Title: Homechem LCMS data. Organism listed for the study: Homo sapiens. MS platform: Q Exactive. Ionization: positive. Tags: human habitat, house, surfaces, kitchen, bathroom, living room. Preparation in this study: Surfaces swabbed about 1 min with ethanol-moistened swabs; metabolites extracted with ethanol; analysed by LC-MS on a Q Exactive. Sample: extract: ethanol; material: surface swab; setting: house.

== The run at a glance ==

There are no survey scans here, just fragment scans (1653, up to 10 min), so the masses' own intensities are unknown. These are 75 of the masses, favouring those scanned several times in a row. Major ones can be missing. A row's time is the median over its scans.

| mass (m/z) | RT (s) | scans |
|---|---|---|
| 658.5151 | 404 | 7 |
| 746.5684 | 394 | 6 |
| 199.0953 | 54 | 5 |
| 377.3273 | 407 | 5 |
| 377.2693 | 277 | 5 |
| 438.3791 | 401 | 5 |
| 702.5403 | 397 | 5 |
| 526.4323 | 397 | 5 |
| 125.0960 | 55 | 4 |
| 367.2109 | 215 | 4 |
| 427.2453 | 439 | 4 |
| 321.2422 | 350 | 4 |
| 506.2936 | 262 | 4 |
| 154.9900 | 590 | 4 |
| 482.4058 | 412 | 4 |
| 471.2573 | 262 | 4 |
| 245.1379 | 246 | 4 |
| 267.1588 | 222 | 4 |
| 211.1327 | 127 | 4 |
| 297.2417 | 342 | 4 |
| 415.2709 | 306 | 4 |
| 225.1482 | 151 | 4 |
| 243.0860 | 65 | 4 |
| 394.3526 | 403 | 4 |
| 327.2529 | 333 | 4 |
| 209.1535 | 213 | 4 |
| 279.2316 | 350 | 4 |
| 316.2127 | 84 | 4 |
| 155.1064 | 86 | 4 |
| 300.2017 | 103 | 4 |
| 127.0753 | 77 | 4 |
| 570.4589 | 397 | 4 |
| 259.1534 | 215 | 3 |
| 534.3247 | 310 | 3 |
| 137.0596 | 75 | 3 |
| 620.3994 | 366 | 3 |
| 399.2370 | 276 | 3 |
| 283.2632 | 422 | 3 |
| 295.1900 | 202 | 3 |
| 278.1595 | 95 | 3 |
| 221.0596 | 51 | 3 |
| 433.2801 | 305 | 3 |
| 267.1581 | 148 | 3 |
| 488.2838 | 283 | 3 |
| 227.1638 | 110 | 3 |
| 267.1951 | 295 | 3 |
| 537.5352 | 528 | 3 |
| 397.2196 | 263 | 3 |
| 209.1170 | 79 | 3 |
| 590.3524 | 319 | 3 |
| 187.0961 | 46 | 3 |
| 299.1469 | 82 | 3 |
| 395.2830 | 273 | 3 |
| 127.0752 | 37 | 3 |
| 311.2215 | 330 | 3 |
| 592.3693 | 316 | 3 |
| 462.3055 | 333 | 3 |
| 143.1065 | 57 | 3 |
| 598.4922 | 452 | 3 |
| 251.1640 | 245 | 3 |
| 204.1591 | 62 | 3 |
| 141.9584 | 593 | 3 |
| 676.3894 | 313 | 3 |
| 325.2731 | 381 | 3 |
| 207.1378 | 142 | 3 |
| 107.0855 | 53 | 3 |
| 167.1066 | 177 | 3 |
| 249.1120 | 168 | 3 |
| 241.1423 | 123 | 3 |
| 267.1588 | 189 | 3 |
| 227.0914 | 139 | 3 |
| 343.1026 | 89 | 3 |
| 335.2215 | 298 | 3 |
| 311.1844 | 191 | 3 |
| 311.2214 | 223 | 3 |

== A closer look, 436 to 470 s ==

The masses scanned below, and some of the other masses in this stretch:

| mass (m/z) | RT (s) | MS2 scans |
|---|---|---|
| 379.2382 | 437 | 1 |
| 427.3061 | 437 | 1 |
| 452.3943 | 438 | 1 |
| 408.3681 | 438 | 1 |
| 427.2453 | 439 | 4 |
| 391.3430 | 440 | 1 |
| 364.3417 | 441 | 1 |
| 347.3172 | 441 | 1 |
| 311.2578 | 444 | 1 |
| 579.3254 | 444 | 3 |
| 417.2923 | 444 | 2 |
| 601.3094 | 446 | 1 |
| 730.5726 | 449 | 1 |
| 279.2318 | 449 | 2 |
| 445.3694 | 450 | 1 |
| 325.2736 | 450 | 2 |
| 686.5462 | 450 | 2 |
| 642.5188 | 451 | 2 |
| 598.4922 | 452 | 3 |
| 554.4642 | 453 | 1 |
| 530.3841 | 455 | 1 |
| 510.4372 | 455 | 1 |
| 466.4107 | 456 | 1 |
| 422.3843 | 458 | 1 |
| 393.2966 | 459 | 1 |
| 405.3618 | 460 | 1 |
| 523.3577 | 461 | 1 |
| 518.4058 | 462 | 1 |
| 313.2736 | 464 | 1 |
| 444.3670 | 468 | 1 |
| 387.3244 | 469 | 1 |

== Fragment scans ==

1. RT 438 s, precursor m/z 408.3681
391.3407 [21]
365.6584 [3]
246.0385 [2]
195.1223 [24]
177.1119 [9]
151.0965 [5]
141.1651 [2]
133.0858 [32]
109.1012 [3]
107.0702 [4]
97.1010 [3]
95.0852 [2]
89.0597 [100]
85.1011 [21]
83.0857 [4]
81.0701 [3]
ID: Tentatively 2-[2-[2-(2-tetradecoxyethoxy)ethoxy]ethoxy]ethanol, CCCCCCCCCCCCCCOCCOCCOCCOCCO or a related isomer (C22H46O5, [M+NH4]+). Estimated probability 0.68. Likely class: Organooxygen compounds.
Peaks: m/z 391.3407 C22H47O5+ loss of NH3; m/z 195.1223 C8H19O5+; m/z 151.0965 C6H15O4+; m/z 85.1011 C6H13+

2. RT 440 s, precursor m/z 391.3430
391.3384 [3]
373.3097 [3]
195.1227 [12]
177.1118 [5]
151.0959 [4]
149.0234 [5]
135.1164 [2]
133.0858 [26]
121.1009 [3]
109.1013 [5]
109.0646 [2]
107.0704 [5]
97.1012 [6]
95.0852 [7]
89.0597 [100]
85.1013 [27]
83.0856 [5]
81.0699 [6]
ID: Comes out with scan 1, and together they fit one molecule, C22H46O5, as [M+NH4]+ there and [M+H]+ here. Tentatively 2-[2-[2-(2-tetradecoxyethoxy)ethoxy]ethoxy]ethanol, CCCCCCCCCCCCCCOCCOCCOCCOCCO or a related isomer (C22H46O5, [M+H]+). Estimated probability 0.51. Likely class: Organooxygen compounds.
Ranked candidates for C22H46O5 [M+H]+: 2-[2-[2-(2-tetradecoxyethoxy)ethoxy]ethoxy]ethanol, CCCCCCCCCCCCCCOCCOCCOCCOCCO (37%); other (63%)
Peaks: m/z 391.3384 C22H47O5+ (precursor); m/z 195.1227 C8H19O5+; m/z 151.0959 C6H15O4+; m/z 109.1013 C8H13+; m/z 107.0704 C4H11O3+; m/z 97.1012 C7H13+; m/z 95.0852 C7H11+; m/z 85.1013 C6H13+; m/z 83.0856 C6H11+; m/z 81.0699 C6H9+

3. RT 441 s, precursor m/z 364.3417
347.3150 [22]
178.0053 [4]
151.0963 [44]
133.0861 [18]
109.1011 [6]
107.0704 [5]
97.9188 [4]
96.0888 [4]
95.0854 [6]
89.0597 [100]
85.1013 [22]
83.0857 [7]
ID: Tentatively 2-[2-(2-tetradecoxyethoxy)ethoxy]ethanol, CCCCCCCCCCCCCCOCCOCCOCCO or a related isomer (C20H42O4, [M+NH4]+). Estimated probability 0.61. Likely class: Organooxygen compounds.
Peaks: m/z 347.3150 C20H43O4+ loss of NH3; m/z 151.0963 C6H15O4+; m/z 109.1011 C8H13+; m/z 107.0704 C4H11O3+; m/z 95.0854 C7H11+; m/z 85.1013 C6H13+; m/z 83.0857 C6H11+

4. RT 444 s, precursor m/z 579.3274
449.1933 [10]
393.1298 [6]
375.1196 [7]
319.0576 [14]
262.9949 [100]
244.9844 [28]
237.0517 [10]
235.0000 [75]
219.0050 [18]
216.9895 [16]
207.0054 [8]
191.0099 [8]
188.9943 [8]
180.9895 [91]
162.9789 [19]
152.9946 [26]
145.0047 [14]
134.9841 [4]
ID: Tentative composition C28H52O10P+. Estimated probability 0.67.
Peaks: m/z 449.1933 C20H34O9P+; m/z 393.1298 C16H26O9P+; m/z 262.9949 C8H8O8P+; m/z 244.9844 C8H6O7P+; m/z 237.0517 C8H14O6P+; m/z 235.0000 C7H8O7P+; m/z 219.0050 C7H8O6P+; m/z 216.9895 C7H6O6P+; m/z 207.0054 C6H8O6P+; m/z 191.0099 C6H8O5P+; m/z 188.9943 C6H6O5P+; m/z 180.9895 C4H6O6P+; m/z 162.9789 C4H4O5P+; m/z 152.9946 C3H6O5P+; m/z 145.0047 C5H6O3P+

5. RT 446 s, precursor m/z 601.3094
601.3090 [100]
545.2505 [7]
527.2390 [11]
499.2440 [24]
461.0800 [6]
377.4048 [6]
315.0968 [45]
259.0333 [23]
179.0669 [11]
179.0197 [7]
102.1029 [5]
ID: Ion C28H51NaO10P+, likely [M+Na]+ of C28H51O10P; structure open. This scan alone may not settle the call. Estimated probability 0.76.
Peaks: m/z 601.3090 C28H51NaO10P+ (precursor); m/z 545.2505 C24H43NaO10P+ loss of C4H8; m/z 527.2390 C24H41NaO9P+ loss of C4H10O; m/z 315.0968 C12H21NaO6P+; m/z 259.0333 C8H13NaO6P+; m/z 179.0669 C8H12NaO3+

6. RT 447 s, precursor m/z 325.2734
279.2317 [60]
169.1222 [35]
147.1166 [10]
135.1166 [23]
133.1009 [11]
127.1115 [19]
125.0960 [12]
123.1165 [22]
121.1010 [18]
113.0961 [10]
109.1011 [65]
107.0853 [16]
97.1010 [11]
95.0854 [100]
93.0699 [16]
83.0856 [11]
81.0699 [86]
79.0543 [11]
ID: Ion C20H37O3+, likely [M+H]+ of C20H36O3; structure open. Estimated probability 0.88. Likely class: Fatty Acyls.
Peaks: m/z 279.2317 C18H31O2+ loss of C2H6O; m/z 169.1222 C10H17O2+; m/z 147.1166 C11H15+; m/z 135.1166 C10H15+; m/z 133.1009 C10H13+; m/z 127.1115 C8H15O+; m/z 123.1165 C9H15+; m/z 113.0961 C7H13O+; m/z 109.1011 C8H13+; m/z 107.0853 C8H11+; m/z 97.1010 C7H13+; m/z 95.0854 C7H11+; m/z 93.0699 C7H9+; m/z 83.0856 C6H11+; m/z 81.0699 C6H9+; m/z 79.0543 C6H7+

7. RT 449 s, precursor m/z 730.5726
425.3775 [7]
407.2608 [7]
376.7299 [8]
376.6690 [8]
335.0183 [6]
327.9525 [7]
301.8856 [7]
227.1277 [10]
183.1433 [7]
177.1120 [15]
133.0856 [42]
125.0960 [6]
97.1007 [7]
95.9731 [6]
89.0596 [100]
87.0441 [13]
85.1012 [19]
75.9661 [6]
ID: By mass alone: 97.1007 C7H13+, 89.0596 C4H9O2+, 87.0441 C4H7O2+, 85.1012 C6H13+.

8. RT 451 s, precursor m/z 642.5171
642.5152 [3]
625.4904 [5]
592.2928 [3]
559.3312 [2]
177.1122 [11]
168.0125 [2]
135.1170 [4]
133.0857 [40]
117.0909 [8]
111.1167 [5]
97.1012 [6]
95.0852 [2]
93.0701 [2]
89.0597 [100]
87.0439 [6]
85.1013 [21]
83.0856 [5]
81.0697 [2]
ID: Ion C33H72NO10+, likely [M+NH4]+ of C33H68O10; structure open. This scan alone may not settle the call. Estimated probability 0.74.
Ranked candidates for C33H68O10 [M+NH4]+: CCCCCCCCCCCCOCCOCCOCCOCCOCCOCCOCCOCCOCCOC(C)C (12%); other (88%)
Peaks: m/z 642.5152 C33H72NO10+ (precursor); m/z 625.4904 C33H69O10+ loss of NH3; m/z 177.1122 C8H17O4+; m/z 133.0857 C6H13O3+; m/z 117.0909 C6H13O2+; m/z 111.1167 C8H15+; m/z 97.1012 C7H13+; m/z 89.0597 C4H9O2+; m/z 87.0439 C4H7O2+; m/z 85.1013 C6H13+; m/z 83.0856 C6H11+

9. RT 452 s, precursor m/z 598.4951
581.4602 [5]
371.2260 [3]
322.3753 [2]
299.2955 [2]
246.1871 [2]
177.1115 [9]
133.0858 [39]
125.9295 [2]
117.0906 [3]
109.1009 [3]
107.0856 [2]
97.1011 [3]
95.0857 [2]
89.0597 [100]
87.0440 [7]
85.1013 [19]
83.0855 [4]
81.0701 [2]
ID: By mass alone: 133.0858 C6H13O3+, 89.0597 C4H9O2+, 87.0440 C4H7O2+, 85.1013 C6H13+.

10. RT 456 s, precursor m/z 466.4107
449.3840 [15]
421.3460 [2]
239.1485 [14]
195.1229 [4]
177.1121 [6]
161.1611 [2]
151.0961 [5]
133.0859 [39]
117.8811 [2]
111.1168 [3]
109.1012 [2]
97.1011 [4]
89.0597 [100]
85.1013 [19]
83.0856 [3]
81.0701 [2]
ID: Tentatively CCCCCCCCCCCCCCCOCCOCCOCCOCCOCCO or a related isomer (C25H52O6, [M+NH4]+). Estimated probability 0.53.
Peaks: m/z 449.3840 C25H53O6+ loss of NH3; m/z 239.1485 C10H23O6+; m/z 151.0961 C6H15O4+; m/z 97.1011 C7H13+; m/z 85.1013 C6H13+

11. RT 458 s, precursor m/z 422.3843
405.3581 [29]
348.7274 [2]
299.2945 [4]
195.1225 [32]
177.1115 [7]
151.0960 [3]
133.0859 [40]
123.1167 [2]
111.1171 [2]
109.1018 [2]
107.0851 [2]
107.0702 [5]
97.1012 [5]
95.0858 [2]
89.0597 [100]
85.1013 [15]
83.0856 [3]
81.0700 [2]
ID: Tentatively 2-[2-[2-(2-pentadecoxyethoxy)ethoxy]ethoxy]ethanol, CCCCCCCCCCCCCCCOCCOCCOCCOCCO or a related isomer (C23H48O5, [M+NH4]+). Estimated probability 0.56. Likely class: Organooxygen compounds.
Peaks: m/z 405.3581 C23H49O5+ loss of NH3; m/z 195.1225 C8H19O5+; m/z 107.0702 C4H11O3+; m/z 97.1012 C7H13+; m/z 85.1013 C6H13+

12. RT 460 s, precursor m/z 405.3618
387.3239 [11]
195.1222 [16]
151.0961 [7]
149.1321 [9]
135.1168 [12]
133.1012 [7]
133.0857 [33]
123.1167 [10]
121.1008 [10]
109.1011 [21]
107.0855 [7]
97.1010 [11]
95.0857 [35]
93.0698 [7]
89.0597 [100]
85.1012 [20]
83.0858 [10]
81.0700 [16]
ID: By mass alone: 149.1321 C11H17+, 135.1168 C10H15+, 133.1012 C10H13+, 133.0857 C6H13O3+, 123.1167 C9H15+, 109.1011 C8H13+, 107.0855 C8H11+, 97.1010 C7H13+, 95.0857 C7H11+, 93.0698 C7H9+, 89.0597 C4H9O2+, 85.1012 C6H13+, 83.0858 C6H11+, 81.0700 C6H9+.

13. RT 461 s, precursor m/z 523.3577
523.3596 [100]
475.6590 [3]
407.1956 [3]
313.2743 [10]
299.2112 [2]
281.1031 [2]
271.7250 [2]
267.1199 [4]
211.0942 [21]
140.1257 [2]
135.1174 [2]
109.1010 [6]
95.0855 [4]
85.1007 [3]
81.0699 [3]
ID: Tentative composition C28H52NaO7+. Estimated probability 0.52.
Peaks: m/z 523.3596 C28H52NaO7+ (precursor); m/z 313.2743 C19H37O3+; m/z 267.1199 C12H20NaO5+; m/z 211.0942 C9H16NaO4+; m/z 135.1174 C10H15+; m/z 109.1010 C8H13+; m/z 95.0855 C7H11+; m/z 85.1007 C6H13+; m/z 81.0699 C6H9+

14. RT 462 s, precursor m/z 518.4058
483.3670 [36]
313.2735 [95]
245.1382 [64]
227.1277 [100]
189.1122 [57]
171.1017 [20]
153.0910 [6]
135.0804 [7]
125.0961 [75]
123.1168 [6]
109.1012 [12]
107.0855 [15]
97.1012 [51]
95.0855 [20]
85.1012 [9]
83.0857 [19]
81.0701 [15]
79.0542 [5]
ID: Tentative composition C28H56NO7+.
Peaks: m/z 483.3670 C28H51O6+ loss of H2O + NH3; m/z 313.2735 C19H37O3+; m/z 245.1382 C12H21O5+; m/z 227.1277 C12H19O4+; m/z 189.1122 C9H17O4+; m/z 171.1017 C9H15O3+; m/z 153.0910 C9H13O2+; m/z 123.1168 C9H15+; m/z 109.1012 C8H13+; m/z 107.0855 C8H11+; m/z 97.1012 C7H13+; m/z 95.0855 C7H11+; m/z 85.1012 C6H13+; m/z 83.0857 C6H11+; m/z 81.0701 C6H9+; m/z 79.0542 C6H7+

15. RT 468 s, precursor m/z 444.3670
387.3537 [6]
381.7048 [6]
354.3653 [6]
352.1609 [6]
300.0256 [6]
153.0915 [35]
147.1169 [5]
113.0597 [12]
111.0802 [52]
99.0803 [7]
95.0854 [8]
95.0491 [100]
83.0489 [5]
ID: Formula candidates: C25H50NO5+, score 0.90. If C25H50NO5+: assigned ions: 153.0915 C9H13O2+, 147.1169 C11H15+, 113.0597 C6H9O2+, 111.0802 C7H11O+, 99.0803 C6H11O+, 95.0854 C7H11+, 95.0491 C6H7O+, 83.0489 C5H7O+.

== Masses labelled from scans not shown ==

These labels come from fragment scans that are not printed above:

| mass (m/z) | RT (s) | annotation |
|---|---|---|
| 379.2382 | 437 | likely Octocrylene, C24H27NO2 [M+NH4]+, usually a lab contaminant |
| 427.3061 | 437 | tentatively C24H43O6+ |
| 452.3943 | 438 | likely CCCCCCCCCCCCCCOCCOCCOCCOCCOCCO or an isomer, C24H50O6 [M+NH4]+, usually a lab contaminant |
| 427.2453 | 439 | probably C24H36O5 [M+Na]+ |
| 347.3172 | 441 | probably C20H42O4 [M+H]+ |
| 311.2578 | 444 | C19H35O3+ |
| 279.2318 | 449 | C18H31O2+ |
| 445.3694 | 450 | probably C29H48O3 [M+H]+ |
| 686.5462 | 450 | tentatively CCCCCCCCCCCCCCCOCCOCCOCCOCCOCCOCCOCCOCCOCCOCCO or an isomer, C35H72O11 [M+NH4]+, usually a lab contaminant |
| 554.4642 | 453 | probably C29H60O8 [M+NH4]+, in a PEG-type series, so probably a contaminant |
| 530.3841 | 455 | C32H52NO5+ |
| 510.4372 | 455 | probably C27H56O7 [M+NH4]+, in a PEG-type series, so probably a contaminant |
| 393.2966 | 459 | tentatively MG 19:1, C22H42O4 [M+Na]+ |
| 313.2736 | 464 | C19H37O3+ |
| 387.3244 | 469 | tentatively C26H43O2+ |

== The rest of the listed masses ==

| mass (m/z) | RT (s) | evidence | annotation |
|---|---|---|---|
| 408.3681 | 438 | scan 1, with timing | probably [M+NH4]+ of the molecule that gives 391.3430 (C22H46O5), usually a lab contaminant |
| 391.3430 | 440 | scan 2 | tentatively 2-[2-[2-(2-tetradecoxyethoxy)ethoxy]ethoxy]ethanol or an isomer, C22H46O5 [M+H]+, usually a lab contaminant |
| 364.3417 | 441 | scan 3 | tentatively 2-[2-(2-tetradecoxyethoxy)ethoxy]ethanol or an isomer, C20H42O4 [M+NH4]+, usually a lab contaminant |
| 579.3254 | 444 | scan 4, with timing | probably [M+H]+ of the molecule that gives 601.3094 (C28H51O10P) |
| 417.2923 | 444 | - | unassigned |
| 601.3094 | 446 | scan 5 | probably C28H51O10P [M+Na]+ |
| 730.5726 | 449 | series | probably a PEG-type polymer or detergent, in a series with steps of C2H4O |
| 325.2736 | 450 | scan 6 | probably C20H36O3 [M+H]+ |
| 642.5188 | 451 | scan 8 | probably C33H68O10 [M+NH4]+, in a PEG-type series, so probably a contaminant |
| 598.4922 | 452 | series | probably a PEG-type polymer or detergent, in a series with steps of C2H4O |
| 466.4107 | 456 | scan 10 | tentatively CCCCCCCCCCCCCCCOCCOCCOCCOCCOCCO or an isomer, C25H52O6 [M+NH4]+, usually a lab contaminant |
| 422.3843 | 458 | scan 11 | tentatively 2-[2-[2-(2-pentadecoxyethoxy)ethoxy]ethoxy]ethanol or an isomer, C23H48O5 [M+NH4]+, usually a lab contaminant |
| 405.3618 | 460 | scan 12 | unassigned |
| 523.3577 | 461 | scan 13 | tentatively C28H52NaO7+ |
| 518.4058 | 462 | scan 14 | tentatively C28H56NO7+ |
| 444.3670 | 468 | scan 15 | unassigned |

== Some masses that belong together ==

- At 440 s, 2 masses probably come from one molecule, tentatively 2-[2-[2-(2-tetradecoxyethoxy)ethoxy]ethoxy]ethanol or an isomer (C22H46O5), usually a lab contaminant: 391.3430 [M+H]+ and 408.3681 [M+NH4]+.
- At 446 s, 2 masses probably come from one molecule, C28H51O10P: 601.3094 [M+Na]+ and 579.3254 [M+H]+.